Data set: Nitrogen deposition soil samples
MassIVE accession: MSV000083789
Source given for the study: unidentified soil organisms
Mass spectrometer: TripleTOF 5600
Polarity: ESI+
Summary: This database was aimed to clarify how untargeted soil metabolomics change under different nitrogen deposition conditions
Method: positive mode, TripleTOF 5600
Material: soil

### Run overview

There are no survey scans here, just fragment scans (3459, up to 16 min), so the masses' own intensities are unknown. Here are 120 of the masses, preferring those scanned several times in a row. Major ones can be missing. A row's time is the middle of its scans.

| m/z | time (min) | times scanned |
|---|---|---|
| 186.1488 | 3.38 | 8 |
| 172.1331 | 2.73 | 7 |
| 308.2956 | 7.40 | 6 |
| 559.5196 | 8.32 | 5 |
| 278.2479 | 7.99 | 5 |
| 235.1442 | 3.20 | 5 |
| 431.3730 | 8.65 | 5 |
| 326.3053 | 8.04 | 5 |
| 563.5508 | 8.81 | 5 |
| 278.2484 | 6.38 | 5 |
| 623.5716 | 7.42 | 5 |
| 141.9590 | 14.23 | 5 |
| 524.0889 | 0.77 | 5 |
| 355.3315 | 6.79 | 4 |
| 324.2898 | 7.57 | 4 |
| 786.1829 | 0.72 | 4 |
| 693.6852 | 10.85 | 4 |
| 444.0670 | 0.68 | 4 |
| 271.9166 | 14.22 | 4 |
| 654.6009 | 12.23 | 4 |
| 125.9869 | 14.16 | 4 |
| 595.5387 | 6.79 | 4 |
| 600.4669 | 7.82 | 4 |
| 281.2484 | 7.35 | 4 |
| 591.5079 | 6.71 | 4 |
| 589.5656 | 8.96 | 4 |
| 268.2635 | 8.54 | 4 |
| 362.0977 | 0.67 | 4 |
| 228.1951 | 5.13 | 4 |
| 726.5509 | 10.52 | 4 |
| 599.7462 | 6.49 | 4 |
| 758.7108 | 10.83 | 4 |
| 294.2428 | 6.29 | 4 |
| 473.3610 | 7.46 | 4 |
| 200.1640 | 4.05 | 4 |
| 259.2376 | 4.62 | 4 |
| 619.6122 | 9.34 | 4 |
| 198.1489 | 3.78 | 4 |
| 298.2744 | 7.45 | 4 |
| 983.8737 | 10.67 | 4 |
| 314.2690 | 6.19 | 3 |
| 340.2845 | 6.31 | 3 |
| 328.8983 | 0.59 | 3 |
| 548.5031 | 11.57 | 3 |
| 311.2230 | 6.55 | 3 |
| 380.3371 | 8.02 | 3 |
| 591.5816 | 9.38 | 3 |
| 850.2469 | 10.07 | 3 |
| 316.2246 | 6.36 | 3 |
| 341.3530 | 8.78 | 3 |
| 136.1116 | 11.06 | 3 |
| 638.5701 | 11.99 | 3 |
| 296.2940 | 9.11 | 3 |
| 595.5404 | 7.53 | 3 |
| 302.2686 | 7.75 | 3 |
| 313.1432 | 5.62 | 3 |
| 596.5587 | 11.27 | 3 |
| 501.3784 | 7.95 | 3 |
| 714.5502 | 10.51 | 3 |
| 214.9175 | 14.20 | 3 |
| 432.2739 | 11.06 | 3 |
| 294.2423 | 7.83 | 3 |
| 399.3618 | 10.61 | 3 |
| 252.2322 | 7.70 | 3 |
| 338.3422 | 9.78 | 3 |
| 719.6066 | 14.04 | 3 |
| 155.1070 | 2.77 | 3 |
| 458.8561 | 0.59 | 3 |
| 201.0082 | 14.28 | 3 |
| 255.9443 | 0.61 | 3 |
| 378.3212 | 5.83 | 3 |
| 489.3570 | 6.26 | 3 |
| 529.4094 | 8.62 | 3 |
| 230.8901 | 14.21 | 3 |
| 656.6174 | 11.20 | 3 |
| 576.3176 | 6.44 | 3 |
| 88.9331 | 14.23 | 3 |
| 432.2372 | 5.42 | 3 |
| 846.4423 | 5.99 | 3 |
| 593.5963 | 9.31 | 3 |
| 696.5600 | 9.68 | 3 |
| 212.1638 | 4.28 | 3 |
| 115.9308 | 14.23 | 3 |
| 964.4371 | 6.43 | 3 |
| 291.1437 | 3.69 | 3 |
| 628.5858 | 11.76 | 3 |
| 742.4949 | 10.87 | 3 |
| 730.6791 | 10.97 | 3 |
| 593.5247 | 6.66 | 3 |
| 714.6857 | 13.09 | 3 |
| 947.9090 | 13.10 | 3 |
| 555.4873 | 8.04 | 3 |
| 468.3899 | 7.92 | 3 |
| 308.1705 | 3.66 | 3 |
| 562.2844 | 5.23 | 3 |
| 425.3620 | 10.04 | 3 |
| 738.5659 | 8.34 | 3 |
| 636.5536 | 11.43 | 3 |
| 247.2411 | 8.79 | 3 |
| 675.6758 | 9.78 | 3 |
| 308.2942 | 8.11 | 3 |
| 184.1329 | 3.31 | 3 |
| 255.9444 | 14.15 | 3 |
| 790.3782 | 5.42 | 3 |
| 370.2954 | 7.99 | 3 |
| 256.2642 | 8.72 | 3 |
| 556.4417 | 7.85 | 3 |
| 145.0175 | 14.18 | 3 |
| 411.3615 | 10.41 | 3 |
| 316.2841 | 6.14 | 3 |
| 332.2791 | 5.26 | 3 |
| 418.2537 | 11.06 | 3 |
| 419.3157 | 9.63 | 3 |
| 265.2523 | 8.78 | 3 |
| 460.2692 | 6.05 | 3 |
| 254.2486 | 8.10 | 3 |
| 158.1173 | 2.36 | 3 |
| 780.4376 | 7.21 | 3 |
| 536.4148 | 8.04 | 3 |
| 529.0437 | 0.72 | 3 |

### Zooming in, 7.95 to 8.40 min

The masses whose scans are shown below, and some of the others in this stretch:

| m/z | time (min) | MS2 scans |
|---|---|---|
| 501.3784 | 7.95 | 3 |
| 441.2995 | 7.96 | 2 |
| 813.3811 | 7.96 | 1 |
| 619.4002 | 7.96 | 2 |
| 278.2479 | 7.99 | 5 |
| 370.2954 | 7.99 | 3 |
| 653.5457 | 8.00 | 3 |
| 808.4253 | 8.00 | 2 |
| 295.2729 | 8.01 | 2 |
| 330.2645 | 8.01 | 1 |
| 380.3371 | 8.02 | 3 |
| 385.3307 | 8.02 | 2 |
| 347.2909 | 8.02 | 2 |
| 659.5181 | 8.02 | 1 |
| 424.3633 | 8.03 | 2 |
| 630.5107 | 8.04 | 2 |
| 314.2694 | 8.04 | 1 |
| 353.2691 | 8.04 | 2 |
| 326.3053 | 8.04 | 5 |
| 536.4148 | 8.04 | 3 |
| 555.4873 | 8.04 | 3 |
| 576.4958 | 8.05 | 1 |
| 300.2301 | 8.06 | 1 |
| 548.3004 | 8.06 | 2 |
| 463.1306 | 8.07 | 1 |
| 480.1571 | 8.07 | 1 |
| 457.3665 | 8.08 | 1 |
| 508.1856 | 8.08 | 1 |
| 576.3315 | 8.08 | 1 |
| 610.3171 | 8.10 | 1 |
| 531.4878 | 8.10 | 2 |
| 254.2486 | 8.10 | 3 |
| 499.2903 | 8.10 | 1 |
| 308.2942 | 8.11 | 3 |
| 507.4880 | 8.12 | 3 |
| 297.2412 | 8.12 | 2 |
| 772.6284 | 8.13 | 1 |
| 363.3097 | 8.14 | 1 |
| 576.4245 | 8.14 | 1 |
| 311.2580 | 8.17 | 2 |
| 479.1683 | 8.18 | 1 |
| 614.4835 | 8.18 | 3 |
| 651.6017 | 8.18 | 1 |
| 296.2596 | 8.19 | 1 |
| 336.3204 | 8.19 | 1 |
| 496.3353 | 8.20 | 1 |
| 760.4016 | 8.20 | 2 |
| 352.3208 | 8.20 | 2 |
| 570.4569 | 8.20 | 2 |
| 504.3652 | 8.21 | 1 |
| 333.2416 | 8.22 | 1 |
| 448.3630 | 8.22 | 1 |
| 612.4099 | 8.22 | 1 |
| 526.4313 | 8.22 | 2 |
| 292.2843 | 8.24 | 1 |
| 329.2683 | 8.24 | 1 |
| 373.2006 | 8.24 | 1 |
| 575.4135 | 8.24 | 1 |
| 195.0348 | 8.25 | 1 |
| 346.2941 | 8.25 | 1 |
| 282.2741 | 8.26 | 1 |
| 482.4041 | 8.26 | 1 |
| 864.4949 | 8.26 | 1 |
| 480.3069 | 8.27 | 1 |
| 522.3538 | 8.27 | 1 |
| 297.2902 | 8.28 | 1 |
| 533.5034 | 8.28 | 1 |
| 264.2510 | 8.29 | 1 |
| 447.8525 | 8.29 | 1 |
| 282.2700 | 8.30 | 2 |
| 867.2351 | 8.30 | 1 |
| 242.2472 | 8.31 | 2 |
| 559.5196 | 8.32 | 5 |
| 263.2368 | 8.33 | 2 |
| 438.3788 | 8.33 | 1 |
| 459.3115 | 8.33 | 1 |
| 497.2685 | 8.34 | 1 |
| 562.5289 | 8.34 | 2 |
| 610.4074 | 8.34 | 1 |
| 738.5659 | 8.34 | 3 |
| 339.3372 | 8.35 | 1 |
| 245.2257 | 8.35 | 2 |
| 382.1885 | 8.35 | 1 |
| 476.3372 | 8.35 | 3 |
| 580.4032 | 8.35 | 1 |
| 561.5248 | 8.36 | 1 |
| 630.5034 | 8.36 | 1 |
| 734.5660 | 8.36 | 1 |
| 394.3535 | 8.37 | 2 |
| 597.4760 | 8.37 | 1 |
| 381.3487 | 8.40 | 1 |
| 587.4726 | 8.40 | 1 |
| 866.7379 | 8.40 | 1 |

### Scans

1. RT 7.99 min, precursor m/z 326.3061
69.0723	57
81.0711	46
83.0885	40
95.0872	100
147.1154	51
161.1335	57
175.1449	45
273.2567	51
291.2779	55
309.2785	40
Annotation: By mass alone: 81.0711 C6H9+. Formula: undetermined. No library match.

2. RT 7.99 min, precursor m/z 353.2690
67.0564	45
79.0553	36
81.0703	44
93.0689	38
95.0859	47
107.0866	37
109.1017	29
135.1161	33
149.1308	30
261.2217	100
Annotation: Composition C21H37O4+; not identified further.
Peaks: m/z 79.0553 C6H7+; m/z 81.0703 C6H9+; m/z 93.0689 C7H9+; m/z 95.0859 C7H11+; m/z 107.0866 C8H11+; m/z 109.1017 C8H13+; m/z 135.1161 C10H15+; m/z 261.2217 C18H29O+ (C3H8O3 lost)

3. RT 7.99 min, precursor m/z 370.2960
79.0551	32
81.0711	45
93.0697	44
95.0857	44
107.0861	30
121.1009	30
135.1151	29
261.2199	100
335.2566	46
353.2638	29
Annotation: Level 3: C21H36O4 | [M+NH4]+ | MG 18:3 or isomer. Class: monoacylglycerol.
Peaks: m/z 79.0551 C6H7+; m/z 81.0711 C6H9+; m/z 93.0697 C7H9+; m/z 95.0857 C7H11+; m/z 107.0861 C8H11+; m/z 121.1009 C9H13+; m/z 261.2199 C18H29O+

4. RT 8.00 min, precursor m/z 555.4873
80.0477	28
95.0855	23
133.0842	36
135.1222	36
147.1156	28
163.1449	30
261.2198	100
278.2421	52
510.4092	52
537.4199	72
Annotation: Tentative composition C36H63N2O2+. A better scan would help confirm this.

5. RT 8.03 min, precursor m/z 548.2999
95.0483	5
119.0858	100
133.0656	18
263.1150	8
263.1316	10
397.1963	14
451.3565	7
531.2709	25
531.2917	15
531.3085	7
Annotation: C33H42NO6+; most likely C33H38O6 as [M+NH4]+. No structure assigned. A better scan would help confirm this.
Peaks: m/z 95.0483 C6H7O+; m/z 119.0858 C9H11+; m/z 133.0656 C9H9O+

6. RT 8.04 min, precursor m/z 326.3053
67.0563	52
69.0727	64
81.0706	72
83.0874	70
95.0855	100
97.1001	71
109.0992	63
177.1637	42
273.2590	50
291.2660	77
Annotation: Composition C20H40NO2+; not identified further. A better scan would help confirm this.

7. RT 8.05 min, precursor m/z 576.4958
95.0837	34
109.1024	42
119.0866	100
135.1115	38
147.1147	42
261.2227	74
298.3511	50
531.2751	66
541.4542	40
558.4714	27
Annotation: By mass alone: 119.0866 C9H11+, 109.1024 C8H13+. Formula: undetermined. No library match.

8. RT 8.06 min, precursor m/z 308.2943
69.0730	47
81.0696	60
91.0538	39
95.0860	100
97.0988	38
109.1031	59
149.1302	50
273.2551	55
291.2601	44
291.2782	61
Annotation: Composition C20H38NO+; not identified further. A better scan would help confirm this. Much of the strong signal is not assigned to this ion.

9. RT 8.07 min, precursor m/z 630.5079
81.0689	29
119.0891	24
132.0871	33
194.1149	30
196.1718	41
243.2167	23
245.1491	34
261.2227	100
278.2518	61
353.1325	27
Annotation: Formula: undetermined. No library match.

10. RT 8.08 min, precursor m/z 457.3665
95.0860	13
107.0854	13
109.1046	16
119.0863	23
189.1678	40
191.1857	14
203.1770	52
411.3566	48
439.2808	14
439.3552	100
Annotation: C30H49O3+; most likely C30H48O3 as [M+H]+. No structure assigned.

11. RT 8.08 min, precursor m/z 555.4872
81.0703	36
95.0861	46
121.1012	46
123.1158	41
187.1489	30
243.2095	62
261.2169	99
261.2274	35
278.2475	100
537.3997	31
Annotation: Tentative composition C36H63N2O2+. A better scan would help confirm this.
Peaks: m/z 81.0703 C6H9+; m/z 95.0861 C7H11+; m/z 121.1012 C9H13+; m/z 187.1489 C14H19+; m/z 243.2095 C18H27+; m/z 278.2475 C18H32NO+

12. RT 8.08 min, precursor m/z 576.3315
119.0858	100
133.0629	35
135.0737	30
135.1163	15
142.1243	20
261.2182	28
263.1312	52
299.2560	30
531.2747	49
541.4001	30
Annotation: Precursor loses C2H7N to 531.2747. By mass alone: 119.0858 C9H11+. Formula: undetermined. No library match.

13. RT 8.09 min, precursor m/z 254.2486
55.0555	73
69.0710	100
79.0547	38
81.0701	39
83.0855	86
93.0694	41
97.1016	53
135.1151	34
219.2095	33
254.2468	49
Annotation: A weak lead: FA 16:1 amide, C16H31NO, [M+H]+.
Peaks: m/z 55.0555 C4H7+ (C12H25NO lost); m/z 69.0710 C5H9+ (C11H23NO lost); m/z 79.0547 C6H7+; m/z 81.0701 C6H9+ (C10H23NO lost); m/z 83.0855 C6H11+ (C10H21NO lost); m/z 93.0694 C7H9+; m/z 97.1016 C7H13+ (C9H19NO lost); m/z 254.2468 C16H32NO+ precursor

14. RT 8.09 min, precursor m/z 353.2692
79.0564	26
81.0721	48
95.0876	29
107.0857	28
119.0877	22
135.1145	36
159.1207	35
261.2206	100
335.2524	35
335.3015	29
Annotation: Appears at about the same time as scan 3, and the two masses fit one molecule, C21H36O4, as [M+NH4]+ there and [M+H]+ here. From this scan alone: By mass alone: 107.0857 C8H11+. Formula: undetermined. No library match.

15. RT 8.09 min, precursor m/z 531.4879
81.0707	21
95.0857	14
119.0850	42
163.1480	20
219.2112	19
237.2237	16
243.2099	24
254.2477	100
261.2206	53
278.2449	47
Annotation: By mass alone: 95.0857 C7H11+, 81.0707 C6H9+. Formula: undetermined. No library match.

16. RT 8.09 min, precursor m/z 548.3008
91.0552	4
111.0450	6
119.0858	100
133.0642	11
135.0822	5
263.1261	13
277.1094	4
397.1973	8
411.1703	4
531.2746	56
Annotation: C33H42NO6+; most likely C33H38O6 as [M+NH4]+. No structure assigned.
Peaks: m/z 91.0552 C7H7+; m/z 111.0450 C6H7O2+; m/z 119.0858 C9H11+; m/z 133.0642 C9H9O+; m/z 277.1094 C15H17O5+; m/z 531.2746 C33H39O6+ (NH3 lost)

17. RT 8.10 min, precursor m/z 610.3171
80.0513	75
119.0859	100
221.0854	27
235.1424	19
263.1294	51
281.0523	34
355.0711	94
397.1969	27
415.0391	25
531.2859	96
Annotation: By mass alone: 119.0859 C9H11+. Formula: undetermined. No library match.

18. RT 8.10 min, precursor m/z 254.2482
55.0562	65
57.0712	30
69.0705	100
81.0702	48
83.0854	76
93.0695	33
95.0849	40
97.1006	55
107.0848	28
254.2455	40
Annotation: Composition C16H32NO+; not identified further.
Peaks: m/z 57.0712 C4H9+ (C12H23NO lost); m/z 69.0705 C5H9+ (C11H23NO lost); m/z 81.0702 C6H9+ (C10H23NO lost); m/z 83.0854 C6H11+ (C10H21NO lost); m/z 93.0695 C7H9+; m/z 95.0849 C7H11+ (C9H21NO lost); m/z 97.1006 C7H13+ (C9H19NO lost); m/z 107.0848 C8H11+; m/z 254.2455 C16H32NO+ precursor

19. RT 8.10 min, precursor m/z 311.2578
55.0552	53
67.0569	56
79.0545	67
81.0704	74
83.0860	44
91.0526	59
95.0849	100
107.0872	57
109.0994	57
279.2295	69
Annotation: Composition C19H35O3+; not identified further. A better scan would help confirm this.

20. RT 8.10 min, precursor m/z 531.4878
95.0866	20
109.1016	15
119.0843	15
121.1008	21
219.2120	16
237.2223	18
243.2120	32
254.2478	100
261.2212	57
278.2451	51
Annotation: By mass alone: 109.1016 C8H13+, 95.0866 C7H11+. Formula: undetermined. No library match.

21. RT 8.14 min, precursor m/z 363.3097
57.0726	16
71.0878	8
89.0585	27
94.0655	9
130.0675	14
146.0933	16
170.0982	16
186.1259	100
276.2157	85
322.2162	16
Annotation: By mass alone: 94.0655 C6H8N+. Formula: undetermined. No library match.

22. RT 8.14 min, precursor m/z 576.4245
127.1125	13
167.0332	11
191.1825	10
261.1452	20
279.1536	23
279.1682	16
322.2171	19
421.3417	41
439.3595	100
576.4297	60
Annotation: Tentative composition C34H58NO6+.
Peaks: m/z 127.1125 C8H15O+; m/z 167.0332 C8H7O4+; m/z 322.2171 C19H30O4+•; m/z 439.3595 C30H47O2+ (C4H11NO4 lost); m/z 576.4297 C34H58NO6+ precursor

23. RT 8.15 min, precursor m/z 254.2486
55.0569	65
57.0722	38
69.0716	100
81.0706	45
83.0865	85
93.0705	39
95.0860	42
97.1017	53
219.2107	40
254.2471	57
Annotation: Composition C16H32NO+; not identified further.
Peaks: m/z 81.0706 C6H9+ (C10H23NO lost); m/z 83.0865 C6H11+ (C10H21NO lost); m/z 93.0705 C7H9+; m/z 95.0860 C7H11+ (C9H21NO lost); m/z 97.1017 C7H13+ (C9H19NO lost); m/z 219.2107 C16H27+ (H2O + NH3 lost); m/z 254.2471 C16H32NO+ precursor

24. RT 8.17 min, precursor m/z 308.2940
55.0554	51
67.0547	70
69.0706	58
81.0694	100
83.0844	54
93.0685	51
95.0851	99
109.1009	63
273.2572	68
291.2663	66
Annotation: Precursor loses H2O + NH3 to 273.2572. Tentative formulas, best first: C20H38NO+, score 0.78. The first would be C20H37NO as [M+H]+. If C20H38NO+: assigned product ions: 273.2572 C20H33+, 109.1009 C8H13+, 95.0851 C7H11+, 81.0694 C6H9+, 69.0706 C5H9+, 67.0547 C5H7+, 55.0554 C4H7+. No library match.

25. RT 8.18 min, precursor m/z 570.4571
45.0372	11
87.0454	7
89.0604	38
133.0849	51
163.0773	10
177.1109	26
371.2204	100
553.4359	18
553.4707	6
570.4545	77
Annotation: Tentative composition C29H64NO9+. A better scan would help confirm this.

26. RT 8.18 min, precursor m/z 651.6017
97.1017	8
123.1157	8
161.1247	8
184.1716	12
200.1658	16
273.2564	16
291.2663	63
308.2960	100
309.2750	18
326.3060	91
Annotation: Tentative composition C40H79N2O4+.
Peaks: m/z 97.1017 C7H13+; m/z 200.1658 C11H22NO2+; m/z 291.2663 C15H35N2O3+; m/z 308.2960 C20H38NO+; m/z 326.3060 C20H40NO2+

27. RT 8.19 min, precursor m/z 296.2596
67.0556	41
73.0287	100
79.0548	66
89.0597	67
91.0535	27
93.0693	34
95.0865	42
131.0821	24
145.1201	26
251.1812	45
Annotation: Tentative composition C18H34NO2+.
Peaks: m/z 67.0556 C5H7+; m/z 73.0287 C3H5O2+; m/z 79.0548 C6H7+; m/z 91.0535 C7H7+; m/z 93.0693 C7H9+; m/z 95.0865 C7H11+

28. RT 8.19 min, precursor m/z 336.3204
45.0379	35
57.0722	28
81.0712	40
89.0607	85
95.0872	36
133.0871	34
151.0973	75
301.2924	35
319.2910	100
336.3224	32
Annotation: By mass alone: 89.0607 C4H9O2+, 81.0712 C6H9+. Formula: undetermined. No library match.

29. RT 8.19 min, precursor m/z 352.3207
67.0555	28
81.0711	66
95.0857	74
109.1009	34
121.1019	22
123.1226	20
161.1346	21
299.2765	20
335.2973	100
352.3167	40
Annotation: A weak lead: FA 22:3, C22H38O2, [M+NH4]+.
Peaks: m/z 67.0555 C5H7+; m/z 81.0711 C6H9+; m/z 95.0857 C7H11+; m/z 109.1009 C8H13+; m/z 121.1019 C9H13+; m/z 299.2765 C22H35+ (2 H2O + NH3 lost); m/z 335.2973 C22H39O2+ (NH3 lost)

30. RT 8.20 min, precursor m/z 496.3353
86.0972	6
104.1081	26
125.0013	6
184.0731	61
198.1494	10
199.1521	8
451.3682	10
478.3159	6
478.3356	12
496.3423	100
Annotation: Composition C24H51NO7P+; not identified further. Class: Glycerophospholipids. A better scan would help confirm this.
Peaks: m/z 86.0972 C5H12N+; m/z 104.1081 C5H14NO+; m/z 125.0013 C2H6O4P+; m/z 184.0731 C5H15NO4P+; m/z 198.1494 C11H20NO2+; m/z 496.3423 C24H51NO7P+ precursor

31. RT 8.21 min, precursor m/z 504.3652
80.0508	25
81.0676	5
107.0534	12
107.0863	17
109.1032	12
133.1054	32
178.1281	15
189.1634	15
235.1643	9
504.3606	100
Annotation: By mass alone: 107.0863 C8H11+, 80.0508 C5H6N+. Formula: undetermined. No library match.

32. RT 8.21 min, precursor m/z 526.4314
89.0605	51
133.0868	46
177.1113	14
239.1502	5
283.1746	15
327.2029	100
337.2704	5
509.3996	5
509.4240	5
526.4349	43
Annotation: C27H60NO8+; most likely C27H56O8 as [M+NH4]+. No structure assigned. Class: Organooxygen compounds.
Peaks: m/z 239.1502 C10H23O6+; m/z 283.1746 C12H27O7+; m/z 327.2029 C14H31O8+ (C13H29N lost); m/z 526.4349 C27H60NO8+ precursor

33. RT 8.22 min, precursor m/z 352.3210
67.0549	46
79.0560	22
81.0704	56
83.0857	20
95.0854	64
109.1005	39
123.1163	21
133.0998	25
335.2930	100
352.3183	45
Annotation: C22H42NO2+; most likely C22H38O2 as [M+NH4]+. No structure assigned. Class: Fatty Acyls.
Peaks: m/z 67.0549 C5H7+; m/z 81.0704 C6H9+; m/z 83.0857 C6H11+; m/z 95.0854 C7H11+; m/z 109.1005 C8H13+; m/z 123.1163 C9H15+; m/z 335.2930 C22H39O2+ (NH3 lost); m/z 352.3183 C22H42NO2+ precursor

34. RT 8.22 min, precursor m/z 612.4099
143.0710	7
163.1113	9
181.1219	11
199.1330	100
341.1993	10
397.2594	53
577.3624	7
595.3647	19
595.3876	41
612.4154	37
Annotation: C33H58NO9+; most likely C33H54O9 as [M+NH4]+. No structure assigned. Class: Macrolides and analogues.
Candidates for C33H54O9 [M+NH4]+, with the chance of each: CCC1CC2CCC(O2)C(C)C(=O)OC(CC)CC2CCC(O2)C(C)C(=O)OC(CC)CC2CCC(O2)C(C)C(=O)O1 (in silico): 15%; not listed: 85%
Peaks: m/z 143.0710 C7H11O3+; m/z 163.1113 C11H15O+; m/z 181.1219 C11H17O2+; m/z 199.1330 C11H19O3+; m/z 341.1993 C18H29O6+; m/z 397.2594 C22H37O6+; m/z 595.3876 C33H55O9+ (NH3 lost); m/z 612.4154 C33H58NO9+ precursor

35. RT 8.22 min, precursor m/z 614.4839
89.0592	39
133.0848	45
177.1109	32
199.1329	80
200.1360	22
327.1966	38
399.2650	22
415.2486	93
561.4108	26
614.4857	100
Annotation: Tentative composition C31H68NO10+.

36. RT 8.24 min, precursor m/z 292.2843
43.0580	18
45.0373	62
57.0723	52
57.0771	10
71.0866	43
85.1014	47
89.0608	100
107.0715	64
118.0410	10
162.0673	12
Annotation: C16H38NO3+; most likely C16H34O3 as [M+NH4]+. No structure assigned.
Candidates for C16H34O3 [M+NH4]+, with the chance of each: 2-(2-dodecoxyethoxy)ethanol, CCCCCCCCCCCCOCCOCCO: 41%; not listed: 59%
Peaks: m/z 71.0866 C5H11+; m/z 85.1014 C6H13+; m/z 107.0715 C4H11O3+ (C12H27N lost)

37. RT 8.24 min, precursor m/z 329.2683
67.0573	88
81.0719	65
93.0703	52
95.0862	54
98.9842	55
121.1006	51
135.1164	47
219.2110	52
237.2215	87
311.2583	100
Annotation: Likely the lipid MG 16:1 (C19H36O4, [M+H]+).
Peaks: m/z 93.0703 C7H9+; m/z 95.0862 C7H11+; m/z 121.1006 C9H13+; m/z 135.1164 C10H15+; m/z 219.2110 C16H27+; m/z 237.2215 C16H29O+ (C3H8O3 lost); m/z 311.2583 C19H35O3+ (H2O lost)

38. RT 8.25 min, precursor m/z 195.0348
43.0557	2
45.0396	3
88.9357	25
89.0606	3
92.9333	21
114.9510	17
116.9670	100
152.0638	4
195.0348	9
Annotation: Reads as inorganic or metal-containing ion.

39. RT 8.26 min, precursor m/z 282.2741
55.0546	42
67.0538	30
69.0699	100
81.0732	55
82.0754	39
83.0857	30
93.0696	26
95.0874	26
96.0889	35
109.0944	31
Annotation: By mass alone: 69.0699 C5H9+, 55.0546 C4H7+. Formula: undetermined. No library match.

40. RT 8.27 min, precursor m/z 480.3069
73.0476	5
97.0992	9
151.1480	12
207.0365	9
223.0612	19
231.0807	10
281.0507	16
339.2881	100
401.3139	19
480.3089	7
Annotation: Lipid: LPE 18:1 (C23H46NO7P, [M+H]+).
Peaks: m/z 151.1480 C11H19+; m/z 339.2881 C21H39O3+ (C2H8NO4P lost); m/z 480.3089 C23H47NO7P+ precursor

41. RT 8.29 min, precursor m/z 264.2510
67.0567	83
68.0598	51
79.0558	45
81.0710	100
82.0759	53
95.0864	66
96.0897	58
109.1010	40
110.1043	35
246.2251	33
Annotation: Formula: undetermined. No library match.

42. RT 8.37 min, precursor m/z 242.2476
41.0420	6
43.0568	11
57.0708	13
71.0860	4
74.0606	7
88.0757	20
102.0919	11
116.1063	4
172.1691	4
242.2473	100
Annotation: Tentatively Pentadecanamide, CCCCCCCCCCCCCCC(N)=O or a related isomer (C15H31NO, [M+H]+).
Peaks: m/z 57.0708 C4H9+ (C11H23NO lost); m/z 71.0860 C5H11+ (C10H21NO lost); m/z 74.0606 C3H8NO+ (C12H24 lost); m/z 88.0757 C4H10NO+ (C11H22 lost); m/z 102.0919 C5H12NO+ (C10H20 lost); m/z 116.1063 C6H14NO+ (C9H18 lost); m/z 172.1691 C10H22NO+ (C5H10 lost); m/z 242.2473 C15H32NO+ precursor

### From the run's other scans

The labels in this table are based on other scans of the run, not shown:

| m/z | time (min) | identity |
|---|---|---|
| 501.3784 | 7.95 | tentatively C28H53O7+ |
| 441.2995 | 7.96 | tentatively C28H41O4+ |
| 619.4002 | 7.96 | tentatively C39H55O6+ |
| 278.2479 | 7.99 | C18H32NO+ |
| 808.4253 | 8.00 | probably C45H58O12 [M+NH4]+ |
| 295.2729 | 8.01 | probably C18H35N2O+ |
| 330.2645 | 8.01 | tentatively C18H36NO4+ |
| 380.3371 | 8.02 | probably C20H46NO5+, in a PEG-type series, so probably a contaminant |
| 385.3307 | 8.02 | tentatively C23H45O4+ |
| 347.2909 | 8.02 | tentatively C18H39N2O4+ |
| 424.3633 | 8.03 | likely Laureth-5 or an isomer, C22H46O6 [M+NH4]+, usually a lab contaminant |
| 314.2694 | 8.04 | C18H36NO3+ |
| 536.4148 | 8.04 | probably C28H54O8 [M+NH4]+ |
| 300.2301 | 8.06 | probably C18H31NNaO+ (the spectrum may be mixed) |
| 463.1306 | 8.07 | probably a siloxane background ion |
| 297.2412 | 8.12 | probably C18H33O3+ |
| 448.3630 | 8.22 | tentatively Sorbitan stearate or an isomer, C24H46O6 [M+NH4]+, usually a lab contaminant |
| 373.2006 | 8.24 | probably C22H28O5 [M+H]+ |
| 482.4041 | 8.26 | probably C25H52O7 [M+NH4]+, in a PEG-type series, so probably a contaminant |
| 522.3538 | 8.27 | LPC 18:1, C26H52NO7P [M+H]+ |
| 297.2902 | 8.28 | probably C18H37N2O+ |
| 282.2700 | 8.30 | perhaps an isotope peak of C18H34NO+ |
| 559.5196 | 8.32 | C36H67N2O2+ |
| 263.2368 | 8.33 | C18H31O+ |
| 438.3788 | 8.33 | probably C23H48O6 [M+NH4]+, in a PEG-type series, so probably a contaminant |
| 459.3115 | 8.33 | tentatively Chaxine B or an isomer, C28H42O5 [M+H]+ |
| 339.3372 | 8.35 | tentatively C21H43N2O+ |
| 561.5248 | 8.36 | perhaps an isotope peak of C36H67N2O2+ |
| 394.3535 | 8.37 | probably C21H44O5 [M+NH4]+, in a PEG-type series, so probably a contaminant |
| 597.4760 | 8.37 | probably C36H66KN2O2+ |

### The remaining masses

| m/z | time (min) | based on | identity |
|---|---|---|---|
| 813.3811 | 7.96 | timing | probably [M+Na]+ of the molecule that gives 808.4253 (C45H58O12) |
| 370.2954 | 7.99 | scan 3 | tentatively MG 18:3 or an isomer, C21H36O4 [M+NH4]+ |
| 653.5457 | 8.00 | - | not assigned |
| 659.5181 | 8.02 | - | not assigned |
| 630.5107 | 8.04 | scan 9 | not assigned |
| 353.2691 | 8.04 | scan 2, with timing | probably [M+H]+ of the molecule that gives 370.2954 (tentatively MG 18:3 or an isomer) |
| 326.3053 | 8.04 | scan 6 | probably C20H40NO2+ |
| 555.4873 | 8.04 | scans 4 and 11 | tentatively C36H63N2O2+ |
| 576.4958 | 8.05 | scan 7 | not assigned |
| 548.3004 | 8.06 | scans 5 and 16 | probably C33H38O6 [M+NH4]+ |
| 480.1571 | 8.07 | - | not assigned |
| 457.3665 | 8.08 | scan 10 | probably C30H48O3 [M+H]+ |
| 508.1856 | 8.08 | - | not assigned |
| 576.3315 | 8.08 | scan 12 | not assigned |
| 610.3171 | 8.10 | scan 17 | not assigned |
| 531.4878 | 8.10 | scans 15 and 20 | not assigned |
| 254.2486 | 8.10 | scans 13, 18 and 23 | tentatively FA 16:1 amide, C16H31NO [M+H]+, usually a lab contaminant |
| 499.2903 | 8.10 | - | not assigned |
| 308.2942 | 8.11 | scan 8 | probably C20H38NO+ (the spectrum may be mixed) |
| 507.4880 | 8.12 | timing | probably [2M+H]+ of the molecule that gives 254.2486 (tentatively FA 16:1 amide), usually a lab contaminant |
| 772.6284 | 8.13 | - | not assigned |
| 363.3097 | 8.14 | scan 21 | not assigned |
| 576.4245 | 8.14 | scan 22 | tentatively C34H58NO6+ |
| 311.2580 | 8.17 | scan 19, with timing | probably [M+H-H2O]+ of the molecule that gives 329.2683 (likely MG 16:1) |
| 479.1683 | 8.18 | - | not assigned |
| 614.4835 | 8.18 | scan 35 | tentatively C31H68NO10+ |
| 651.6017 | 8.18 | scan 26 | tentatively C40H79N2O4+ |
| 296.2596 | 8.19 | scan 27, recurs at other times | tentatively C18H34NO2+ (perhaps background, or a peak's tail) |
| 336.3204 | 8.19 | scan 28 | not assigned |
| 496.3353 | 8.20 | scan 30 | probably C24H51NO7P+ |
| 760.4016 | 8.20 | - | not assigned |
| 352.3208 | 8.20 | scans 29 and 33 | tentatively FA 22:3, C22H38O2 [M+NH4]+ |
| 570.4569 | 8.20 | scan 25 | tentatively C29H64NO9+, in a PEG-type series, so probably a contaminant |
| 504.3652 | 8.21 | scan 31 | not assigned |
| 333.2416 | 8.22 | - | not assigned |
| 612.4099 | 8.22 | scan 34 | probably C33H54O9 [M+NH4]+ |
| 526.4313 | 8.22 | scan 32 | probably C27H56O8 [M+NH4]+, in a PEG-type series, so probably a contaminant |
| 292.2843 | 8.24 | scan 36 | probably C16H34O3 [M+NH4]+ |
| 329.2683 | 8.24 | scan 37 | likely MG 16:1, C19H36O4 [M+H]+ |
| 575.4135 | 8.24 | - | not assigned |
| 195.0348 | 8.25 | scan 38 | probably an inorganic or metal-containing ion |
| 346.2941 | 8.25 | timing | probably [M+NH4]+ of the molecule that gives 329.2683 (likely MG 16:1) |
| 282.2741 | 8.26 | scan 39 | not assigned |
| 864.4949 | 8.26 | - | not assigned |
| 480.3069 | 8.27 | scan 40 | LPE 18:1, C23H46NO7P [M+H]+ |
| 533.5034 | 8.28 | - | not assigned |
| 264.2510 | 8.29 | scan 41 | not assigned |
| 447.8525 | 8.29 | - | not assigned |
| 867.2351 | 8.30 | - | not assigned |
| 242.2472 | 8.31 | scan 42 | tentatively Pentadecanamide or an isomer, C15H31NO [M+H]+ |
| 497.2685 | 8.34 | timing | probably [M+K]+ of the molecule that gives 459.3115 (tentatively Chaxine B or an isomer) |
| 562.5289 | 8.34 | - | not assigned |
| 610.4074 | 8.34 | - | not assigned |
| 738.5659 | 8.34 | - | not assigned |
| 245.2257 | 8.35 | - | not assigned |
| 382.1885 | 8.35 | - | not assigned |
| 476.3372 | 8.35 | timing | probably [M+NH4]+ of the molecule that gives 459.3115 (tentatively Chaxine B or an isomer) |
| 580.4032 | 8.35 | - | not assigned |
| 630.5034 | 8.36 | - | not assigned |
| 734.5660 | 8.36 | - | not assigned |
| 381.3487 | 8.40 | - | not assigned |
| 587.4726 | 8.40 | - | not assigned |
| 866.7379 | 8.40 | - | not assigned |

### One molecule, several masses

- At 7.99 min, 2 masses probably come from one molecule, tentatively MG 18:3 or an isomer (C21H36O4): 370.2954 [M+NH4]+ and 353.2691 [M+H]+.
- At 8.00 min, 2 masses probably come from one molecule, C45H58O12: 808.4253 [M+NH4]+ and 813.3811 [M+Na]+.
- At 8.10 min, 2 masses probably come from one molecule, tentatively FA 16:1 amide (C16H31NO), usually a lab contaminant: 254.2486 [M+H]+ and 507.4880 [2M+H]+.
- At 8.24 min, 3 masses probably come from one molecule, likely MG 16:1 (C19H36O4): 329.2683 [M+H]+, 346.2941 [M+NH4]+ and 311.2580 [M+H-H2O]+.
- At 8.33 min, 3 masses probably come from one molecule, tentatively Chaxine B or an isomer (C28H42O5): 459.3115 [M+H]+, 476.3372 [M+NH4]+ and 497.2685 [M+K]+.